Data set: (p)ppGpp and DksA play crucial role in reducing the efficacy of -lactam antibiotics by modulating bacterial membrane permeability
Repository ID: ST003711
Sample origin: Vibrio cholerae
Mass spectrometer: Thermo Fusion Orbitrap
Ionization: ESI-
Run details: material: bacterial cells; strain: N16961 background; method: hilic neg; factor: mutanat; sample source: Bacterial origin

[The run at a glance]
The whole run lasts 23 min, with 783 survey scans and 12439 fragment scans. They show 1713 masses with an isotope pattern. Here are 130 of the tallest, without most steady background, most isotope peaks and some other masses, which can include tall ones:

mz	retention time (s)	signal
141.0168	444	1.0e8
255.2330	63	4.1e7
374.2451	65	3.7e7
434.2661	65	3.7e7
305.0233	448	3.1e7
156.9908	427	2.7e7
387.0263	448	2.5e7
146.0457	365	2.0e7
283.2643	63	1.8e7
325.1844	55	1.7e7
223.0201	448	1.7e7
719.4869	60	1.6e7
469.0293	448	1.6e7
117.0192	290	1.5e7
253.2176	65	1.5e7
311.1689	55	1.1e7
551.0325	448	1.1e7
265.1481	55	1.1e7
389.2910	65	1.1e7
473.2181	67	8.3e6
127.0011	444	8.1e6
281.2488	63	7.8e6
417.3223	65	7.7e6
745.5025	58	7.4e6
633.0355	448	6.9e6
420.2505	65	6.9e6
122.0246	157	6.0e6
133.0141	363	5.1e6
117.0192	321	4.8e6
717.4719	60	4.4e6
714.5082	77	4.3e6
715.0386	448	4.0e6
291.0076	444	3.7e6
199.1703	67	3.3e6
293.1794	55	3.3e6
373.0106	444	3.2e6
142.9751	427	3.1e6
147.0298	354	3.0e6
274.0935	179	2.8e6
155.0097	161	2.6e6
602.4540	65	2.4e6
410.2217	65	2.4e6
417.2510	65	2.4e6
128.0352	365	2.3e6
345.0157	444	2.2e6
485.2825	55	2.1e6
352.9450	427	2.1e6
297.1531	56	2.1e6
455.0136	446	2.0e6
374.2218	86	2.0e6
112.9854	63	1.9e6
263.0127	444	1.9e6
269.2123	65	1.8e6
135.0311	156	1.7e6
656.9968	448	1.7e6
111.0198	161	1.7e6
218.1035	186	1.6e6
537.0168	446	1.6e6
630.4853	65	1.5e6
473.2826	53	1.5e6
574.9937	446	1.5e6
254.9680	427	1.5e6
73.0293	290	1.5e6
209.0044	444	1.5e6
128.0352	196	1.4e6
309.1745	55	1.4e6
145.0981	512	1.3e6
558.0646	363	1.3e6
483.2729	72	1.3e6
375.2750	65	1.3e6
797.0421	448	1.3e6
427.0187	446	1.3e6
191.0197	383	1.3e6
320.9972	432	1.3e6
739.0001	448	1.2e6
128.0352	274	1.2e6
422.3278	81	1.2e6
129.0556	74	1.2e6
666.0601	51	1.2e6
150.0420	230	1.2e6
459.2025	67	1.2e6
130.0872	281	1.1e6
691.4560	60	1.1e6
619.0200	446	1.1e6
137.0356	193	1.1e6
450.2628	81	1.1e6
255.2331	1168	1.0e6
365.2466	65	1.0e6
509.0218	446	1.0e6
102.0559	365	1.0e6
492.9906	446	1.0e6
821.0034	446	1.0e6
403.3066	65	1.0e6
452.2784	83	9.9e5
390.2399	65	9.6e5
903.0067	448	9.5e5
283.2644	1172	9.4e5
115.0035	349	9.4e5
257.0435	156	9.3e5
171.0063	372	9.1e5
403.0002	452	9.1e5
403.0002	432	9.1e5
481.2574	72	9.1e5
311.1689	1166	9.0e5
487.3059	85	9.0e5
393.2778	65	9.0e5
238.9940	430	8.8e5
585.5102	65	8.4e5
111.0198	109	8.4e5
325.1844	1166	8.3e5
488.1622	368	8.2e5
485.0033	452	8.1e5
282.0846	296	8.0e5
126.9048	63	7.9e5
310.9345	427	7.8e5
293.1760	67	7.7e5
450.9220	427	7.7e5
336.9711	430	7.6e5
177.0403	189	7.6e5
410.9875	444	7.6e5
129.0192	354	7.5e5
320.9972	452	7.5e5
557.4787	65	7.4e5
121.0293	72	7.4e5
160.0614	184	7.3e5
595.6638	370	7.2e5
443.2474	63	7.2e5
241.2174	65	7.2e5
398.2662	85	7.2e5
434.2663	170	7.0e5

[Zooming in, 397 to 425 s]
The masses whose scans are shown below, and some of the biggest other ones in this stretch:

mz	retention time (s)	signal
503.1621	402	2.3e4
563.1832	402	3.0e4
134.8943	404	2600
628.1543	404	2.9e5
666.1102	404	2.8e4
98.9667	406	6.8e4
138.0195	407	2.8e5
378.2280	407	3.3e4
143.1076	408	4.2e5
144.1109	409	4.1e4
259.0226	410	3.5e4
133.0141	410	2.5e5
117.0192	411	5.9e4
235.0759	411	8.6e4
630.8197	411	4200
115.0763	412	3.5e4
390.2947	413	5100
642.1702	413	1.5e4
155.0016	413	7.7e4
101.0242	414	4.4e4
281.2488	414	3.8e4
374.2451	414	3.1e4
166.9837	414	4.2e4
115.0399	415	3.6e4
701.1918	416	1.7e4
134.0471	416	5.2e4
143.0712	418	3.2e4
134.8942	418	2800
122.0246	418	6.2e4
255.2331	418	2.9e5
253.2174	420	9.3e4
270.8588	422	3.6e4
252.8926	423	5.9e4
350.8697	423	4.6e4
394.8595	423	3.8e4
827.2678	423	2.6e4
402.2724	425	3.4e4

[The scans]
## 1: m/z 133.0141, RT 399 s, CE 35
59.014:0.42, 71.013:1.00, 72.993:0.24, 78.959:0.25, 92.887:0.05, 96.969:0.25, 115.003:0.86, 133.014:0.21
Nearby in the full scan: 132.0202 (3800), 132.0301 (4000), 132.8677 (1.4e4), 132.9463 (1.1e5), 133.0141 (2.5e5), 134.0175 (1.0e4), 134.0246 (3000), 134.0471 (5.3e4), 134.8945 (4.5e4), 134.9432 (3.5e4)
Ion formula C4H5O5-; adduct and structure open. (p = 1.00).
Peak formulas, by exact mass:
m/z 59.014 C2H3O2-
m/z 71.013 C3H3O2-
m/z 72.993 C2HO3-
m/z 115.003 C4H3O4-
m/z 133.014 precursor

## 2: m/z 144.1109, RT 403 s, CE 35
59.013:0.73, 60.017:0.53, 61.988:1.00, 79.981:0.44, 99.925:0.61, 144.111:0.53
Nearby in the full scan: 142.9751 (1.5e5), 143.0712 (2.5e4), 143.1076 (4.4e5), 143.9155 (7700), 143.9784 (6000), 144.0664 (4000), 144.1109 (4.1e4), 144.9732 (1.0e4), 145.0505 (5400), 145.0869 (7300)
Ion formula C8H15O2-; adduct and structure open. The selected precursor is its M+1 isotope peak.

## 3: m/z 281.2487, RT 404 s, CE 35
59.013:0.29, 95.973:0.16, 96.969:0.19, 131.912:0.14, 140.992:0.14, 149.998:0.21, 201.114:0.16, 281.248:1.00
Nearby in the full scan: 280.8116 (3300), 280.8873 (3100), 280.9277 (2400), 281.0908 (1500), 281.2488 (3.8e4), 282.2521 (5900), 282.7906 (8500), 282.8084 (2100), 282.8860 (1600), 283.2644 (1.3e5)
Best ion formula, uncertain: C18H33O2-.

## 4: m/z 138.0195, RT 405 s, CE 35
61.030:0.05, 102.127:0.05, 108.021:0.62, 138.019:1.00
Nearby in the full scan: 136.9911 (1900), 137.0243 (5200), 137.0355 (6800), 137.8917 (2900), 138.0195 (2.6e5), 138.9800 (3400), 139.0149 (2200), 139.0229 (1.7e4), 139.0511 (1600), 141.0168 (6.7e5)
Ion formula C6H4NO3-; adduct and structure open.

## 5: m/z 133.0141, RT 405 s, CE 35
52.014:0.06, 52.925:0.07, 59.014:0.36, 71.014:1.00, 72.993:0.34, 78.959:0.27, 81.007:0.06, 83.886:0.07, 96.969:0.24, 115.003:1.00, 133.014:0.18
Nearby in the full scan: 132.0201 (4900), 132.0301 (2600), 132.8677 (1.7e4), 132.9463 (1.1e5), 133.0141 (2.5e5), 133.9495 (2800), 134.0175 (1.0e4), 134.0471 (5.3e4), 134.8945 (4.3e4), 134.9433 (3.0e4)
Ion formula C4H5O5-; adduct and structure open. (p = 1.00).
Peak formulas, by exact mass:
m/z 59.014 C2H3O2-
m/z 71.014 C3H3O2-
m/z 72.993 C2HO3-
m/z 115.003 C4H3O4-
m/z 133.014 precursor

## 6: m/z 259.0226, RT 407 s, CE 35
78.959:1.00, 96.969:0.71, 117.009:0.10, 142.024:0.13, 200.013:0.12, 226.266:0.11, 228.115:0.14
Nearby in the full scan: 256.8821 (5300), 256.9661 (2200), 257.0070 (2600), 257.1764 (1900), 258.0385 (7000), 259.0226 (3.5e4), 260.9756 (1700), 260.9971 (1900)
Ion C6H12O9P-, likely [M-H]- of C6H13O9P; structure open. (p = 0.99). Likely class: Organooxygen compounds.
Peak formulas, by exact mass:
m/z 78.959 O3P-
m/z 96.969 H2O4P-

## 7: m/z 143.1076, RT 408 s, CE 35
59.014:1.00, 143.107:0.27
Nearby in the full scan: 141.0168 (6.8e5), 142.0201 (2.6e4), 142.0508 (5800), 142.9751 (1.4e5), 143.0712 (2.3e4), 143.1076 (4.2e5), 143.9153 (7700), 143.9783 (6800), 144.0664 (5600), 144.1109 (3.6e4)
Ion C8H15O2-, likely [M-H]- of C8H16O2; structure open. (p = 0.73).
Peak formulas, by exact mass:
m/z 59.014 C2H3O2-
m/z 143.107 precursor
Structure candidates for C8H16O2 [M-H]-, most likely first:
0.25 Hexyl acetate, CCCCCCOC(C)=O
0.75 none of these

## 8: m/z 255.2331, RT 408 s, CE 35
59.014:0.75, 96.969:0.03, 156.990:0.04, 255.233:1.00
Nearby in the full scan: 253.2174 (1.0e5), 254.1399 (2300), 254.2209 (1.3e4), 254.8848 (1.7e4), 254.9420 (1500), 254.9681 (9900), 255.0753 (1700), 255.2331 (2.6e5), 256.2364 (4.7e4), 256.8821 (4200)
Ion formula C16H31O2-; adduct and structure open. This scan alone may not settle the call. (p = 0.96).
Peak formulas, by exact mass:
m/z 59.014 C2H3O2-
m/z 255.233 precursor
Structure candidates for C16H32O2 [M-H]-, most likely first:
0.06 tetradecan-2-yl acetate, CCCCCCCCCCCCC(C)OC(C)=O
0.05 Tetradecyl acetate, CCCCCCCCCCCCCCOC(C)=O
0.04 tetradecan-6-yl acetate, CCCCCCCCC(CCCCC)OC(C)=O
0.04 tetradecan-7-yl acetate, CCCCCCCC(CCCCCC)OC(C)=O
0.81 none of these

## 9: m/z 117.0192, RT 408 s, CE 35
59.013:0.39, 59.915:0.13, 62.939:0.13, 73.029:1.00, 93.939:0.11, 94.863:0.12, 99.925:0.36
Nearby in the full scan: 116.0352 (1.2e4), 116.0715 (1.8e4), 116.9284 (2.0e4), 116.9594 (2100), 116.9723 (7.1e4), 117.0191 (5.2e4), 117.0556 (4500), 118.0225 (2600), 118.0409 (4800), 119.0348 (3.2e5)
Ion formula C4H5O4-; adduct and structure open. This scan alone may not settle the call. (p = 0.98) The spectrum may be mixed.
Peak formulas, by exact mass:
m/z 59.013 C2H3O2-
m/z 73.029 C3H5O2-

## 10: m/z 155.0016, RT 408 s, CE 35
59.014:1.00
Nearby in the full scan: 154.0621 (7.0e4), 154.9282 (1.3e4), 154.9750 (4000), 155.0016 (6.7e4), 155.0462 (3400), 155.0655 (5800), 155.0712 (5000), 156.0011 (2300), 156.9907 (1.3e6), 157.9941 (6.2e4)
Best ion formula, uncertain: C3H7O5S-. The call may need more than this one scan. (p = 0.74).
Peak formulas, by exact mass:
m/z 59.014 C2H3O2-
Structure candidates for C3H8O5S [M-H]-, most likely first:
0.39 LLQ, O=S(=O)(O)CC(O)CO
0.61 none of these

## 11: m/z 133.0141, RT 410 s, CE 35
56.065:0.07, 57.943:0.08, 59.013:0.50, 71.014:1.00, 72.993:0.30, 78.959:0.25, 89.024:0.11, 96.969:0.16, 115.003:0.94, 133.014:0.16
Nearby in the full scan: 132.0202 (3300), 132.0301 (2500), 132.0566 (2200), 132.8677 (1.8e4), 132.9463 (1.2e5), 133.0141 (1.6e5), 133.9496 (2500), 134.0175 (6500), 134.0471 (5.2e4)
[M-H]- of Malic acid (C4H6O5); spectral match. O=C(O)CC(O)C(=O)O. Class: Hydroxy acids and derivatives.
Peak formulas, by exact mass:
m/z 59.013 C2H3O2- acetate or sugar cross-ring ion
m/z 71.014 C3H3O2-
m/z 72.993 C2HO3-
m/z 89.024 C3H5O3-
m/z 115.003 C4H3O4-
m/z 133.014 precursor

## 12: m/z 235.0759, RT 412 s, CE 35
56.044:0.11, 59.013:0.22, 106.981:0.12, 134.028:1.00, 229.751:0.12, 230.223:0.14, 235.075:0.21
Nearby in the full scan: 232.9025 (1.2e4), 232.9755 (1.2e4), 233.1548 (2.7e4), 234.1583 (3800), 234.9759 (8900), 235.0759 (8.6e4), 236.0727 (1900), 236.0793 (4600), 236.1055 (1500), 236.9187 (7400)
Ion C8H15N2O4S-, likely [M-H]- of C8H16N2O4S; structure open. (p = 0.71).
Peak formulas, by exact mass:
m/z 59.013 C2H3O2-
m/z 106.981 C2H3O3S-
m/z 134.028 C4H8NO2S-
m/z 235.075 precursor
Structure candidates for C8H16N2O4S [M-H]-, most likely first:
0.39 homolanthionine, NC(CCSCCC(N)C(=O)O)C(=O)O
0.03 NC(CCSCCNCC(=O)O)C(=O)O
0.58 none of these

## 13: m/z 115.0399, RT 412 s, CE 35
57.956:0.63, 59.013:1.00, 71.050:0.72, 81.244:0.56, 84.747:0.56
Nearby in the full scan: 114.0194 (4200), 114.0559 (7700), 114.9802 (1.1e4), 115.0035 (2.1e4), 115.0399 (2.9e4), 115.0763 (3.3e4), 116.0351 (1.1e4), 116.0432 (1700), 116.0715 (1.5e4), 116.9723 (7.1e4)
Best ion formula, uncertain: C5H7O3-. Much of the strong signal is not assigned to this ion. The spectrum may be mixed.

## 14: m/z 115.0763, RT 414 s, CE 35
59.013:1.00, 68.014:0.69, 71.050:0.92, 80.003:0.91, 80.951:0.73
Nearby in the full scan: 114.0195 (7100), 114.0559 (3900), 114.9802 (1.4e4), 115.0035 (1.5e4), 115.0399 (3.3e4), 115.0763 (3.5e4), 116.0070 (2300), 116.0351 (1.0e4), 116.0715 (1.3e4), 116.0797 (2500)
Best ion formula, uncertain: C6H11O2-. This scan alone may not settle the call. Much of the strong signal is not assigned to this ion. The spectrum may be mixed.

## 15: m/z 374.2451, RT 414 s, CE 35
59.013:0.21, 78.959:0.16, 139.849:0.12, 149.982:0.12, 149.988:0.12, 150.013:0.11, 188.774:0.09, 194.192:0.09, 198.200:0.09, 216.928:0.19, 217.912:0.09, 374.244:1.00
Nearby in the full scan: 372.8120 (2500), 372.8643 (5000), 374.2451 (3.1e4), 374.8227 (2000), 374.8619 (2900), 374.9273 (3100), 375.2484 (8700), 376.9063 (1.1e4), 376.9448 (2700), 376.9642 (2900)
Best ion formula, uncertain: C21H32N3O3-. This ion alone may not settle the call.

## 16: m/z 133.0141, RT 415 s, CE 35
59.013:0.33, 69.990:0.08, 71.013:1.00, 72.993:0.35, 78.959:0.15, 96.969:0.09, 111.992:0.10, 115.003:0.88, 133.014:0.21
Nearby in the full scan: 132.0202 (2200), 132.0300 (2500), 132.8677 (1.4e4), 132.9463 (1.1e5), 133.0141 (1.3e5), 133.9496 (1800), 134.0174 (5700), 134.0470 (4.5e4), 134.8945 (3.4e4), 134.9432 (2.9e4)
Ion formula C4H5O5-; adduct and structure open. (p = 1.00).
Peak formulas, by exact mass:
m/z 59.013 C2H3O2-
m/z 71.013 C3H3O2-
m/z 72.993 C2HO3-
m/z 115.003 C4H3O4-
m/z 133.014 precursor

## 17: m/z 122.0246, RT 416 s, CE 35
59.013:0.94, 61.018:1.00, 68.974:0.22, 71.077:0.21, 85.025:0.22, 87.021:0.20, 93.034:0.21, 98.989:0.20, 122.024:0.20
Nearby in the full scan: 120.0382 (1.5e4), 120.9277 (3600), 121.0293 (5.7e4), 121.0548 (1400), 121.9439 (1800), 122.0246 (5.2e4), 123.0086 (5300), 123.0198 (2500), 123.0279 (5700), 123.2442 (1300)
Ion formula C6H4NO2-; adduct and structure open. This scan alone may not settle the call.

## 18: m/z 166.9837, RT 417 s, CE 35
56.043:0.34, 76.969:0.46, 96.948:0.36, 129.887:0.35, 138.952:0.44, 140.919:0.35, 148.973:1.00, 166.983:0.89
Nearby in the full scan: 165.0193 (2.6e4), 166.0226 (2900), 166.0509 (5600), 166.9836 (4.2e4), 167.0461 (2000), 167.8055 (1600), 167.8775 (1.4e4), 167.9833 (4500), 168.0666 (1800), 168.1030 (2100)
Reads as inorganic or metal-containing ion. (p = 0.65)

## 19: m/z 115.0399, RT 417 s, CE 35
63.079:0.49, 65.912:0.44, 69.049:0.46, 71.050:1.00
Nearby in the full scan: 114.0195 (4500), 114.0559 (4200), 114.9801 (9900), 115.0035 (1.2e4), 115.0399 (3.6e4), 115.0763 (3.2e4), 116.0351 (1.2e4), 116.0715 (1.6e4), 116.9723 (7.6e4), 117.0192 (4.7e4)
Ion formula C5H7O3-; adduct and structure open. This scan alone may not settle the call. Much of the strong signal is not assigned to this ion. The spectrum may be mixed.

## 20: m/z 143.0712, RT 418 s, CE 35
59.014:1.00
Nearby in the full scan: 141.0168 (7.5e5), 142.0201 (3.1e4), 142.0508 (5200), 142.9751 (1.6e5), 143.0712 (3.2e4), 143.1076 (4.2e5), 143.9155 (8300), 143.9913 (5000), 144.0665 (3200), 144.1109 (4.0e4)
Ion C7H11O3-, likely [M-H]- of C7H12O3; structure open. (p = 0.70) The spectrum may be mixed.
Peak formulas, by exact mass:
m/z 59.014 C2H3O2-

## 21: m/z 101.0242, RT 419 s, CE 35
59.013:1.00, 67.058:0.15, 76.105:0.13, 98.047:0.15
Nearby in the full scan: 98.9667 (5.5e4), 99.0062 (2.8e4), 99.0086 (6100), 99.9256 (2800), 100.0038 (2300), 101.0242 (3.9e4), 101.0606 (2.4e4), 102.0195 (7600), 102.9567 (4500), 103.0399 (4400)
Ion formula C4H5O3-; adduct and structure open. This scan alone may not settle the call. (p = 0.98).
Peak formulas, by exact mass:
m/z 59.013 C2H3O2-

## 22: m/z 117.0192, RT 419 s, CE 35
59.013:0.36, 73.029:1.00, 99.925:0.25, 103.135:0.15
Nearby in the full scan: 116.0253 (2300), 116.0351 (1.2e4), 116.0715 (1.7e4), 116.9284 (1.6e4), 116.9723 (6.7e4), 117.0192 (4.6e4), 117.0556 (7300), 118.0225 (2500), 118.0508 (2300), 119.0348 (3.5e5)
Ion formula C4H5O4-; adduct and structure open. (p = 1.00).
Peak formulas, by exact mass:
m/z 59.013 C2H3O2-
m/z 73.029 C3H5O2-

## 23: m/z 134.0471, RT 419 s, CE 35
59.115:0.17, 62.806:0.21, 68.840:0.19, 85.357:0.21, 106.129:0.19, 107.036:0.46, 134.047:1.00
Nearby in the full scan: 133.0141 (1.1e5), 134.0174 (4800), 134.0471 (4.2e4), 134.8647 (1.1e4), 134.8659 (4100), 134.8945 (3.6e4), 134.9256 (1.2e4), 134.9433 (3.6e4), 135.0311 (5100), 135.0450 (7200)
Ion formula C5H4N5-; adduct and structure open. This scan alone may not settle the call.

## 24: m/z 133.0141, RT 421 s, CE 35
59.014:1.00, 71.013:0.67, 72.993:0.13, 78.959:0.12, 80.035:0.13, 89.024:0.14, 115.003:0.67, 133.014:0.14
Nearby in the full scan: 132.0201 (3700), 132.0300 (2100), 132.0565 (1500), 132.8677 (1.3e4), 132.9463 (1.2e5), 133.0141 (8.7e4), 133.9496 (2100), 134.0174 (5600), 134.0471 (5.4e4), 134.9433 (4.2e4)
Formula C4H6O5, ion [M-H]-. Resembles Malic acid (O=C(O)CC(O)C(=O)O) but not peak for peak; possibly an isomer. Compound class: Hydroxy acids and derivatives.
Peak formulas, by exact mass:
m/z 59.014 C2H3O2-
m/z 71.013 C3H3O2-
m/z 72.993 C2HO3-
m/z 89.024 C3H5O3-
m/z 115.003 C4H3O4-
m/z 133.014 precursor

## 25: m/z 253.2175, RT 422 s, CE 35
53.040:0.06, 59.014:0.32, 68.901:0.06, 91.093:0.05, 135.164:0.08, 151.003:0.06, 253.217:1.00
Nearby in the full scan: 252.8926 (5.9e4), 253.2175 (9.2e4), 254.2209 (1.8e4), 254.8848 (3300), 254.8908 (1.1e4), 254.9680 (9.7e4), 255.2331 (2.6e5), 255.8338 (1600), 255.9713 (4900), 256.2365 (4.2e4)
Ion formula C16H29O2-; adduct and structure open. (p = 0.95).
Peak formulas, by exact mass:
m/z 53.040 C4H5-
m/z 59.014 C2H3O2-
m/z 253.217 precursor
Structure candidates for C16H30O2 [M-H]-, most likely first:
0.24 11Z-Tetradecenyl acetate, CCC=CCCCCCCCCCCOC(C)=O
0.76 none of these

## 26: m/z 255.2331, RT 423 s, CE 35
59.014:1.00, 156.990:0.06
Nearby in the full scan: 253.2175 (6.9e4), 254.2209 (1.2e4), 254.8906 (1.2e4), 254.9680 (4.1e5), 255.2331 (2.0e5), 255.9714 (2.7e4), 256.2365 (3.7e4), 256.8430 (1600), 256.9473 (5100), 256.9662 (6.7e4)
Ion C16H31O2-, likely [M-H]- of C16H32O2; structure open. (p = 0.94). Likely class: Fatty Acyls.
Peak formulas, by exact mass:
m/z 59.014 C2H3O2-

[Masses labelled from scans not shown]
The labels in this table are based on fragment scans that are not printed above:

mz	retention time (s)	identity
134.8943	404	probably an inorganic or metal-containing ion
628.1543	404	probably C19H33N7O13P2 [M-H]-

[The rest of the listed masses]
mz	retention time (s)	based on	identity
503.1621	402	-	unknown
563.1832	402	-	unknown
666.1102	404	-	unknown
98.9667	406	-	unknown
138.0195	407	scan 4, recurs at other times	probably C6H4NO3- (perhaps background, or a peak's tail)
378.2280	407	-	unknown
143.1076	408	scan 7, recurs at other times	probably C8H16O2 [M-H]- (perhaps background, or a peak's tail)
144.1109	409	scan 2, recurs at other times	perhaps an isotope peak of C8H15O2- (perhaps background, or a peak's tail)
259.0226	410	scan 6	probably C6H13O9P [M-H]-
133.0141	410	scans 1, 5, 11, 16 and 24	putatively Malic acid, C4H6O5 [M-H]-
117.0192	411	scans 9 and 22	probably C4H5O4- (the spectrum may be mixed)
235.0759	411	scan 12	probably C8H16N2O4S [M-H]-
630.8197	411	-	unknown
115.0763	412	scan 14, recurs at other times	tentatively C6H11O2- (the spectrum may be mixed) (perhaps background, or a peak's tail)
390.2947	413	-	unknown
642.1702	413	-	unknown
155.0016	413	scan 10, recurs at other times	tentatively C3H7O5S- (perhaps background, or a peak's tail)
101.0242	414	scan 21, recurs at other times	probably C4H5O3- (perhaps background, or a peak's tail)
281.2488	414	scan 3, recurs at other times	tentatively C18H33O2- (perhaps background, or a peak's tail)
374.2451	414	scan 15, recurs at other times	tentatively C21H32N3O3- (perhaps background, or a peak's tail)
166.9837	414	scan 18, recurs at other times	probably an inorganic or metal-containing ion (perhaps background, or a peak's tail)
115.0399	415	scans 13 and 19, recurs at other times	tentatively C5H7O3- (the spectrum may be mixed) (perhaps background, or a peak's tail)
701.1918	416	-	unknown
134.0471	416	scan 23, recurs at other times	probably C5H4N5- (perhaps background, or a peak's tail)
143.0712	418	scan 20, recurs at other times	probably C7H12O3 [M-H]- (the spectrum may be mixed) (perhaps background, or a peak's tail)
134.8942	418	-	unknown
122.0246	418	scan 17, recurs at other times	probably C6H4NO2- (perhaps background, or a peak's tail)
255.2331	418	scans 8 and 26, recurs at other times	probably C16H32O2 [M-H]- (perhaps background, or a peak's tail)
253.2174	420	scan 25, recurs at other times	C16H29O2- (perhaps background, or a peak's tail)
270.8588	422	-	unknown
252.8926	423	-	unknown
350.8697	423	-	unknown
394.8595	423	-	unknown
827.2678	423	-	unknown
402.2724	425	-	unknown